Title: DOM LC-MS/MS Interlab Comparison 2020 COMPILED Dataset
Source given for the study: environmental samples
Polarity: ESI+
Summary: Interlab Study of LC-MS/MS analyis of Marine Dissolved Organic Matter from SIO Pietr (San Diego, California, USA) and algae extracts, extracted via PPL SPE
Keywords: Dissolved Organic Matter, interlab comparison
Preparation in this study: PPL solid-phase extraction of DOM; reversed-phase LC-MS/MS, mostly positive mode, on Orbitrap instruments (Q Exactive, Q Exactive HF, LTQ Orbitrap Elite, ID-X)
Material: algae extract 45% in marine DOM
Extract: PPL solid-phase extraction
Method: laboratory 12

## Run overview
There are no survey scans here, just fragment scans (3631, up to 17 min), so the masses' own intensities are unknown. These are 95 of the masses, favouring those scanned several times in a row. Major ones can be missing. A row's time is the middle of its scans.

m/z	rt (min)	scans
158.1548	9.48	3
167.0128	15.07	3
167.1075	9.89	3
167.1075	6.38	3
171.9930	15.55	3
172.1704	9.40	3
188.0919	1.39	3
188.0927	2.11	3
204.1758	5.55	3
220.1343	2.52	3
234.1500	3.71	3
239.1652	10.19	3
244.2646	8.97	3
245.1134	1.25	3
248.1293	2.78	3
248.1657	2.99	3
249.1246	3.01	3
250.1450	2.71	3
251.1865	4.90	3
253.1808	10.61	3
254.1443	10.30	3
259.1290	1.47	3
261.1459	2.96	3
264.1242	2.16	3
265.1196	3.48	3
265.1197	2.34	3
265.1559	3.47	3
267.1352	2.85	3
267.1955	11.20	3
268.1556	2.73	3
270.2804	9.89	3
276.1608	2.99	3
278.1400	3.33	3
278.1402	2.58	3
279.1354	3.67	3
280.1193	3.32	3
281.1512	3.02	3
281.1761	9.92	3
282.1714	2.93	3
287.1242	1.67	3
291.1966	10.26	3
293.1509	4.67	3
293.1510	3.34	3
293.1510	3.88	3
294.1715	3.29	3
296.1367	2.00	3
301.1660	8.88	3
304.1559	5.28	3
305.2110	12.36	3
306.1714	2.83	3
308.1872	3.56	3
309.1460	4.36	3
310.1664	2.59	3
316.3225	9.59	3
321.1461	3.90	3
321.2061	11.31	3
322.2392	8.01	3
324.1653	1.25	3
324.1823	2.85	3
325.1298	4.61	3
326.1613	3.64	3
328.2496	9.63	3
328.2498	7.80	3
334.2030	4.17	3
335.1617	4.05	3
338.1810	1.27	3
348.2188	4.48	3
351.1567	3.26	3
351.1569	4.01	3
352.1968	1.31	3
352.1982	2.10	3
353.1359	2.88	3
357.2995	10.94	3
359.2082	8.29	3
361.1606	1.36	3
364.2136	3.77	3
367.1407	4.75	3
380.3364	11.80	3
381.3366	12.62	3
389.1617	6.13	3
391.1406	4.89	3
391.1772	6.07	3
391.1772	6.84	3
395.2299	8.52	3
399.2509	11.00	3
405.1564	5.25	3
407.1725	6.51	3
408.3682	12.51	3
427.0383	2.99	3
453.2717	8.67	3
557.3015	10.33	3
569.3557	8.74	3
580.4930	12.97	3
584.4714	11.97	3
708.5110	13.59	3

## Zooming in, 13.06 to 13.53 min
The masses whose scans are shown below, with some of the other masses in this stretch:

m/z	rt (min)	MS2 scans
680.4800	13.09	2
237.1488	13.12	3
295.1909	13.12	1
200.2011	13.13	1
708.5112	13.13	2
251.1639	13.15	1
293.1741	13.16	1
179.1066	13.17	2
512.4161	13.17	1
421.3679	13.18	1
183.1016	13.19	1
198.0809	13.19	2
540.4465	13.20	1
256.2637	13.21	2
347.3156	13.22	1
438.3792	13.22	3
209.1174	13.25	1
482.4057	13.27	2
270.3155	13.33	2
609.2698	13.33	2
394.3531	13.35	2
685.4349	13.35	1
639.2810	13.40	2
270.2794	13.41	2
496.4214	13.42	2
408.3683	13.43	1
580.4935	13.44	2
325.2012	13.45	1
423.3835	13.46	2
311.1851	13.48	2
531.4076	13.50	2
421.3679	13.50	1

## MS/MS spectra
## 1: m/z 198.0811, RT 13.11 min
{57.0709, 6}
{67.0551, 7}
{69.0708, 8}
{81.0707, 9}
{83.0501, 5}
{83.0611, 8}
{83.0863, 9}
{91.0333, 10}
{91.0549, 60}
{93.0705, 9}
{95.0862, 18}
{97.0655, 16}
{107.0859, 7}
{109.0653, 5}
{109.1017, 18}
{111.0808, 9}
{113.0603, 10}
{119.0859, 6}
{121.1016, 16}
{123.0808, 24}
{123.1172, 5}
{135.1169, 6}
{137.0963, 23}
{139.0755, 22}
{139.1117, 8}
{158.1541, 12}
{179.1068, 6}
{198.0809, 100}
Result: Ion formula probably C7H12N5S+. The call may need more than this one scan. Estimated probability 0.66.
Chance of each structure for C7H11N5S [M+H]+: 2-N-cyclopropyl-6-methylsulfanyl-1,3,5-triazine-2,4-diamine, CSc1nc(N)nc(NC2CC2)n1 29% | 6-methylsulfanyl-2-N-prop-2-enyl-1,3,5-triazine-2,4-diamine, C=CCNc1nc(N)nc(SC)n1 4% | not listed 67%

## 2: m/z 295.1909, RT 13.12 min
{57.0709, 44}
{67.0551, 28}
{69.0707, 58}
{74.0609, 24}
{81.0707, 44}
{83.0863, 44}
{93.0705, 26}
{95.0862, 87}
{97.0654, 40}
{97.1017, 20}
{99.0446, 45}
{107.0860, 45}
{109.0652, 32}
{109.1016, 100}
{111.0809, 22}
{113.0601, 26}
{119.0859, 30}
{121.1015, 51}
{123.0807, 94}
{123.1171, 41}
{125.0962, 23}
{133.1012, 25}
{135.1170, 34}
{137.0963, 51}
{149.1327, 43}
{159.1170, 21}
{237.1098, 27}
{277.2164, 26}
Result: Likely formula C17H26O4 ([M+H]+, ion C17H27O4+). Estimated probability 0.88.

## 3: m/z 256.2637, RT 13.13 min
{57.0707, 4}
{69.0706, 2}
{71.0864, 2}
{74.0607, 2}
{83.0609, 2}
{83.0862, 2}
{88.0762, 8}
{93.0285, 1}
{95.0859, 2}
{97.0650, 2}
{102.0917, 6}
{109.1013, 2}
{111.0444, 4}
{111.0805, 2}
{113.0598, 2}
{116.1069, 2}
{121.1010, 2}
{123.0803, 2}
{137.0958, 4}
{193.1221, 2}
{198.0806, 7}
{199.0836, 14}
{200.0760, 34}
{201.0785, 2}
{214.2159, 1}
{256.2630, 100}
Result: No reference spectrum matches. Formula: undetermined. Fragments with one fitting formula: 88.0762 C4H10NO+, 74.0607 C3H8NO+, 71.0864 C5H11+, 69.0706 C5H9+, 57.0707 C4H9+.

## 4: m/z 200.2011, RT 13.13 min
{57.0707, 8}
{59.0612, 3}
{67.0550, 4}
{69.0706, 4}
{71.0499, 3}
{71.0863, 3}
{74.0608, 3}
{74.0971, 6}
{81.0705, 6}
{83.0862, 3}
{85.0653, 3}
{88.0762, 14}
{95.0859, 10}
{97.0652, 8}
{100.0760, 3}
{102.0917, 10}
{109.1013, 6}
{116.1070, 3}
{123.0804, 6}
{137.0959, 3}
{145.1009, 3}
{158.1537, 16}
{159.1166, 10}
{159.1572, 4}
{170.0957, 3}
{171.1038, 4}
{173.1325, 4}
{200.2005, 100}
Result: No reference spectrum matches. Formula: undetermined. Neutral losses: C3H6 to 158.1537. Fragments with one fitting formula: 88.0762 C4H10NO+, 74.0971 C4H12N+, 71.0863 C5H11+, 69.0706 C5H9+, 57.0707 C4H9+.

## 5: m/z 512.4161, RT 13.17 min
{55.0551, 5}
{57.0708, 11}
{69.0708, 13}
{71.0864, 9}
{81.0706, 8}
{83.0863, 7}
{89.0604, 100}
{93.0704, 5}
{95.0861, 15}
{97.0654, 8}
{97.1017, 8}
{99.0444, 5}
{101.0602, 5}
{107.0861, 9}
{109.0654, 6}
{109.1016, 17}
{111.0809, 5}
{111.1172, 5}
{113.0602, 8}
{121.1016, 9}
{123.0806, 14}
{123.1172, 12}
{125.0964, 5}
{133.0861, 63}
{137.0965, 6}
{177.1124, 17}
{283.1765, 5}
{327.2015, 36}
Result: Likely formula C26H54O8 ([M+NH4]+, ion C26H58NO8+). This scan alone may not settle the call. Estimated probability 0.87.
Chance of each structure for C26H54O8 [M+NH4]+: Dodecylheptaglycol, CCCCCCCCCCCCOCCOCCOCCOCCOCCOCCOCCO 34% | CCCCCCCC(CCCC)OCCOCCOCCOCCOCCOCCOCCO 3% | CCCCCCCCCCCCC(O)COCCOCCOCCOCCOCCOCCO 3% | not listed 60%

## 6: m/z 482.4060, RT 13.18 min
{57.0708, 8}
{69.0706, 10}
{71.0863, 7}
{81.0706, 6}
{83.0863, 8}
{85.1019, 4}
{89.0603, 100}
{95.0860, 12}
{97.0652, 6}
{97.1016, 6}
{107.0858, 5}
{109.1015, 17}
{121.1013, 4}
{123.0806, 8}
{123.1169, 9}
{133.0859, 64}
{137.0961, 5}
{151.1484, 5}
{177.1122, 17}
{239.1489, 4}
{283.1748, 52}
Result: Likely formula C25H52O7 ([M+NH4]+, ion C25H56NO7+). Estimated probability 0.85.
Chance of each structure for C25H52O7 [M+NH4]+: CCCCCCCCCCCCCOCCOCCOCCOCCOCCOCCO 13% | CCCCCCCCCCCC(C)OCCOCCOCCOCCOCCOCCO (in silico) 7% | not listed 80%

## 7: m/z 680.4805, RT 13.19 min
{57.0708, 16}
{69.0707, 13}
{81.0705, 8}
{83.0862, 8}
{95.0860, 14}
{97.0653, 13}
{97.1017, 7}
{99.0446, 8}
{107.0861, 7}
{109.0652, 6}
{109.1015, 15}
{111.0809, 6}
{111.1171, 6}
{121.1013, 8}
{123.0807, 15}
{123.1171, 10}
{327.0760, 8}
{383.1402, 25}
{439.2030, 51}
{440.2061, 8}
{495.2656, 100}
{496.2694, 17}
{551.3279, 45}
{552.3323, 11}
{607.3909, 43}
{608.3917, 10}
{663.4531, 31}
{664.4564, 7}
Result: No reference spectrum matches. Formula candidates: C35H70NO9S+ 0.81. If right, neutral C35H66O9S, [M+NH4]+. Neutral losses: NH3 to 663.4531. Fragments with one fitting formula: 109.1015 C8H13+, 97.0653 C6H9O+, 95.0860 C7H11+, 69.0707 C5H9+, 57.0708 C4H9+.

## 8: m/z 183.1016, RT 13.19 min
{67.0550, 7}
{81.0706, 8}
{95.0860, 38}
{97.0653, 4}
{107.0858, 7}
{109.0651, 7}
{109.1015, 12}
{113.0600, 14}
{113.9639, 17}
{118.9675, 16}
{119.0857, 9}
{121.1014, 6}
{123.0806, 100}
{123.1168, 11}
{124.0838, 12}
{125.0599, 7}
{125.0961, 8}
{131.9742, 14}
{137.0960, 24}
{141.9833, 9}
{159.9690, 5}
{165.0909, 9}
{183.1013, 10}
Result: Likely formula C10H14O3 ([M+H]+, ion C10H15O3+). Estimated probability 0.85.

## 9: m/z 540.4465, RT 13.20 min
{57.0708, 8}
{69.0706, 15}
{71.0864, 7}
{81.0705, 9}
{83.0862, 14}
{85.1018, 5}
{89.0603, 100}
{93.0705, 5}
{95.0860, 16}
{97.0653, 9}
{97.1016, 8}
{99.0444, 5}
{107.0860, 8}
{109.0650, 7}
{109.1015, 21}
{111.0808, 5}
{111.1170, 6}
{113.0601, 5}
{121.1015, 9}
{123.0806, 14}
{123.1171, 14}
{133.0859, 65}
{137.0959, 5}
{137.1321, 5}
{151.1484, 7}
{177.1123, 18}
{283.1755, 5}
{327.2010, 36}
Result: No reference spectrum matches. Formula: undetermined. Fragments with one fitting formula: 123.1171 C9H15+, 109.1015 C8H13+, 95.0860 C7H11+, 89.0603 C4H9O2+, 69.0706 C5H9+. Often a marker: 89.0603 (polyethylene glycol unit); isomers are possible.

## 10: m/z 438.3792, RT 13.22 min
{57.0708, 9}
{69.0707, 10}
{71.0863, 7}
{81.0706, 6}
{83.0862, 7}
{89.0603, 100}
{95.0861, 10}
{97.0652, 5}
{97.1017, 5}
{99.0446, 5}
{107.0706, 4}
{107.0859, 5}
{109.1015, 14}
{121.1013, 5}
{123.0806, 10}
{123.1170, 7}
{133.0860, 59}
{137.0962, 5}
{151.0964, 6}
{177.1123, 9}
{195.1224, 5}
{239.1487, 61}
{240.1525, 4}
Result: Ion formula probably C23H52NO6+. This scan alone may not settle the call. Estimated probability 0.71.
Chance of each structure for C23H48O6 [M+NH4]+: 2-[2-[2-[2-(2-tridecoxyethoxy)ethoxy]ethoxy]ethoxy]ethanol, CCCCCCCCCCCCCOCCOCCOCCOCCOCCO 14% | CCCCCCCCCCCC(C)OCCOCCOCCOCCOCCO (in silico) 3% | not listed 83%

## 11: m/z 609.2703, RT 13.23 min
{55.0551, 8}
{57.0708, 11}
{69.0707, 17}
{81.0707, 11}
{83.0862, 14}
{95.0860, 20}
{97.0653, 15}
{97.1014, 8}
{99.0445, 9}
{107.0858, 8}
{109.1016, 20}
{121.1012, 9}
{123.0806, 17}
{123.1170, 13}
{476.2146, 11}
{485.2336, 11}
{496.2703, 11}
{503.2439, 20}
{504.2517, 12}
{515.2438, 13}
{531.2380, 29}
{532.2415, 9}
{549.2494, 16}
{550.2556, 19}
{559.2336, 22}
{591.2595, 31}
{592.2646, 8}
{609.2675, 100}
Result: Ion formula probably C32H42NaO10+. Estimated probability 0.54.

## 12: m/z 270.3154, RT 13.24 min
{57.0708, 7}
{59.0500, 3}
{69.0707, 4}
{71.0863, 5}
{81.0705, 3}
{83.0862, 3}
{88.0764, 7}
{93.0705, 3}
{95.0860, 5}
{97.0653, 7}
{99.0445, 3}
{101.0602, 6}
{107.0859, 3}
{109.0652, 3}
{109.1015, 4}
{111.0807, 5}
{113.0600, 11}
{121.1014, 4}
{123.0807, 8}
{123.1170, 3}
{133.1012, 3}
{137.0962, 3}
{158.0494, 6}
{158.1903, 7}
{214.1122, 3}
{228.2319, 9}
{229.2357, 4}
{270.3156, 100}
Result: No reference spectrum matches. Formula: undetermined. Fragments with one fitting formula: 71.0863 C5H11+, 69.0707 C5H9+, 59.0500 C3H7O+, 57.0708 C4H9+.

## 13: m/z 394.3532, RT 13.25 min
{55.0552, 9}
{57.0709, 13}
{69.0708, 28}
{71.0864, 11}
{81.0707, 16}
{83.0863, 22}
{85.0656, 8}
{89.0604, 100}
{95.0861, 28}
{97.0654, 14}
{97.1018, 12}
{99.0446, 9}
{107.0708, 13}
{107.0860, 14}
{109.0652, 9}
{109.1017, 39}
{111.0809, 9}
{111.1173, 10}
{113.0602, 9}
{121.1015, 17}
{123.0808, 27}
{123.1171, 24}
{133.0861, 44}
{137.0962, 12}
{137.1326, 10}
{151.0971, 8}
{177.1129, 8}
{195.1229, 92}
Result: Likely formula C21H44O5 ([M+NH4]+, ion C21H48NO5+). Estimated probability 0.88. Class: Organooxygen compounds. This scan alone may not settle the call.
Chance of each structure for C21H44O5 [M+NH4]+: 2-[2-[2-(2-tridecoxyethoxy)ethoxy]ethoxy]ethanol, CCCCCCCCCCCCCOCCOCCOCCOCCO 10% | 2-[2-[2-(2-tridecan-7-yloxyethoxy)ethoxy]ethoxy]ethanol, CCCCCCC(CCCCCC)OCCOCCOCCOCCO 5% | CCCCCCCCCCCC(C)OCCOCCOCCOCCO (in silico) 4% | not listed 81%

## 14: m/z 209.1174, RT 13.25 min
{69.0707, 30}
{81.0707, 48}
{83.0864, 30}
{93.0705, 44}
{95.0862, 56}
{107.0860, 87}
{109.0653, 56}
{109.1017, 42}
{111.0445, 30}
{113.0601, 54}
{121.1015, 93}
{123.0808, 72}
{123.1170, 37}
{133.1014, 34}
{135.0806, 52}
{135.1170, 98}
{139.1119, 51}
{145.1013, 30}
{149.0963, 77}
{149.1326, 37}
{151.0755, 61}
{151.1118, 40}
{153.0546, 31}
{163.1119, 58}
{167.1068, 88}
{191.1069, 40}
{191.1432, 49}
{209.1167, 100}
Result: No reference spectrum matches. Formula: undetermined. Neutral losses: C2H2O to 167.1068, CH2O2 to 163.1119, C2H4O2 to 149.0963, C2H2O3 to 135.1170. Fragments with one fitting formula: 135.1170 C10H15+, 107.0860 C8H11+, 95.0862 C7H11+, 93.0705 C7H9+, 81.0707 C6H9+.

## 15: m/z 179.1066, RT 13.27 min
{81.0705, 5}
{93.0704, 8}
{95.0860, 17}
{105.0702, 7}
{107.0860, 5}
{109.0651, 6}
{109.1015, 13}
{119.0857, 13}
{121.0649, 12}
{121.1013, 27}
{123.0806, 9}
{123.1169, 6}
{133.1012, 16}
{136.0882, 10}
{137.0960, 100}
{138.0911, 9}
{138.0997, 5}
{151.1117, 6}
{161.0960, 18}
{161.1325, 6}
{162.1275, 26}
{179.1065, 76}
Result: Likely formula C11H14O2 ([M+H]+, ion C11H15O2+). Estimated probability 0.82.
Chance of each structure for C11H14O2 [M+H]+: 3-acetyl-2,4,4-trimethylcyclohexa-2,5-dien-1-one, CC(=O)C1=C(C)C(=O)C=CC1(C)C 16% | 2,6-dimethyl-6-(2-oxopropyl)cyclohexa-2,4-dien-1-one, CC(=O)CC1(C)C=CC=C(C)C1=O 10% | 5-acetyl-4,6,6-trimethylcyclohexa-2,4-dien-1-one, CC(=O)C1=C(C)C=CC(=O)C1(C)C 7% | not listed 67%

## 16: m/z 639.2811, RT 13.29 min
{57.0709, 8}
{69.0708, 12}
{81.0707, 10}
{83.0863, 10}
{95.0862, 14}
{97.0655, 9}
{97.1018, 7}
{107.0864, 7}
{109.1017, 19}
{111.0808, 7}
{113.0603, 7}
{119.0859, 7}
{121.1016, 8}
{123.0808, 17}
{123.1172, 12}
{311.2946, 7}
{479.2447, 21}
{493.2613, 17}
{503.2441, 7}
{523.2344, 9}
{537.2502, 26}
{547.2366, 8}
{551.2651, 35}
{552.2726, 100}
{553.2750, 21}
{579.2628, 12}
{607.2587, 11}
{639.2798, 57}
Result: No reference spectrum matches. Formula candidates: C35H43O11+ 0.27. Neutral losses: C2H4O2 to 579.2628. Fragments with one fitting formula: 123.1172 C9H15+, 109.1017 C8H13+, 95.0862 C7H11+, 81.0707 C6H9+, 69.0708 C5H9+.

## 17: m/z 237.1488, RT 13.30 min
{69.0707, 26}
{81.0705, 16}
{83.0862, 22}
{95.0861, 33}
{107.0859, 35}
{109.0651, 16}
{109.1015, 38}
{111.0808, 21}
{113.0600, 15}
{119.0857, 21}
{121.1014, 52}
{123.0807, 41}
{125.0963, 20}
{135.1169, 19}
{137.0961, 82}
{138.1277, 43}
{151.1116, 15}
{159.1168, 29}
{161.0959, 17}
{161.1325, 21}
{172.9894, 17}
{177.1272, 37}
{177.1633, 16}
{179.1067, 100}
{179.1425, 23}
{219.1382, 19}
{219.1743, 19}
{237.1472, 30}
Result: Likely formula C14H20O3 ([M+H]+, ion C14H21O3+). Estimated probability 0.92.

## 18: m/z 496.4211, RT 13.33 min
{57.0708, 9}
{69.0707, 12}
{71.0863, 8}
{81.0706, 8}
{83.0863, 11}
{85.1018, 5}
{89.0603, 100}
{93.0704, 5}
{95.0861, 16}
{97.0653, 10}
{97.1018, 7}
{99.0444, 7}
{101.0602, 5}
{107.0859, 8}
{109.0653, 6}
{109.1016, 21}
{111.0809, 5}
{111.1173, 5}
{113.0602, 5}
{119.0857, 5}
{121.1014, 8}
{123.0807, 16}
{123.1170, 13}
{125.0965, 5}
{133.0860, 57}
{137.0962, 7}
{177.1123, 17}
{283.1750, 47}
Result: Ion formula probably C26H58NO7+. Estimated probability 0.67.
Chance of each structure for C26H54O7 [M+NH4]+: 3,6,9,12,15,18-Hexaoxadotriacontan-1-ol, CCCCCCCCCCCCCCOCCOCCOCCOCCOCCOCCO 41% | not listed 59%

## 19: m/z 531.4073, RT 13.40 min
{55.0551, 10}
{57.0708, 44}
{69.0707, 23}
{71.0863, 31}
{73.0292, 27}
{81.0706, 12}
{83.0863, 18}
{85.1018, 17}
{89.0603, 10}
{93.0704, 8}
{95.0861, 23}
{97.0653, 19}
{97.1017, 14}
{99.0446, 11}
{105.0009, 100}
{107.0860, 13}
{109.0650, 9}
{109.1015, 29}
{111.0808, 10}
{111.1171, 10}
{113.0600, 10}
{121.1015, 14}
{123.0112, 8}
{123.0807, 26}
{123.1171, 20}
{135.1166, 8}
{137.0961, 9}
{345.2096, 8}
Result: Ion formula probably C30H59O5S+. This scan alone may not settle the call. Estimated probability 0.51.
Chance of each structure for C30H58O5S [M+H]+: Didodecyl 3,3'-sulphinylbispropionate, CCCCCCCCCCCCOC(=O)CC[S+]([O-])CCC(=O)OCCCCCCCCCCCC 18% | not listed 82%

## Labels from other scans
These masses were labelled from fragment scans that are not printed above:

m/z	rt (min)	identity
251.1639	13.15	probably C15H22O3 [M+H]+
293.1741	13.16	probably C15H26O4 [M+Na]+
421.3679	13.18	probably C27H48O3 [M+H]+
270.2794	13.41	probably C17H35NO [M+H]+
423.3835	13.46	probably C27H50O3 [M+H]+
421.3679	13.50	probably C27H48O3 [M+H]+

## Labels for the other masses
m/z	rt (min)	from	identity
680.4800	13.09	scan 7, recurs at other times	unassigned (perhaps background, or a peak's tail)
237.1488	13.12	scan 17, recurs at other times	probably C14H20O3 [M+H]+ (perhaps background, or a peak's tail)
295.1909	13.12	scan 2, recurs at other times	probably C17H26O4 [M+H]+ (perhaps background, or a peak's tail)
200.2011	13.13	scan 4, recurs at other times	unassigned (perhaps background, or a peak's tail)
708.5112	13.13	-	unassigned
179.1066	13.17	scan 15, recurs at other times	probably C11H14O2 [M+H]+ (perhaps background, or a peak's tail)
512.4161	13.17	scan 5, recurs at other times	probably C26H54O8 [M+NH4]+ (perhaps background, or a peak's tail)
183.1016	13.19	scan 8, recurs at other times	probably C10H14O3 [M+H]+ (perhaps background, or a peak's tail)
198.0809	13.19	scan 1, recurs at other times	tentatively C7H12N5S+ (perhaps background, or a peak's tail)
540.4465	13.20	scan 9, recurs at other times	unassigned (perhaps background, or a peak's tail)
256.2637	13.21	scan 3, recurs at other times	unassigned (perhaps background, or a peak's tail)
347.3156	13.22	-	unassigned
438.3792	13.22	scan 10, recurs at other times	tentatively C23H52NO6+ (perhaps background, or a peak's tail)
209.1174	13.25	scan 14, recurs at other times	unassigned (perhaps background, or a peak's tail)
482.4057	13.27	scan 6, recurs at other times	probably C25H52O7 [M+NH4]+ (perhaps background, or a peak's tail)
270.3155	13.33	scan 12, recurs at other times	unassigned (perhaps background, or a peak's tail)
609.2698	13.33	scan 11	tentatively C32H42NaO10+
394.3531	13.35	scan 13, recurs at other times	probably C21H44O5 [M+NH4]+ (perhaps background, or a peak's tail)
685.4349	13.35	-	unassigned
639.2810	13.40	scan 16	unassigned
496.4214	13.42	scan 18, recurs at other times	tentatively C26H58NO7+ (perhaps background, or a peak's tail)
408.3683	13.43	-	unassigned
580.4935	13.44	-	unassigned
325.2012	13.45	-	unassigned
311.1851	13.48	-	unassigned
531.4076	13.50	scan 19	tentatively C30H59O5S+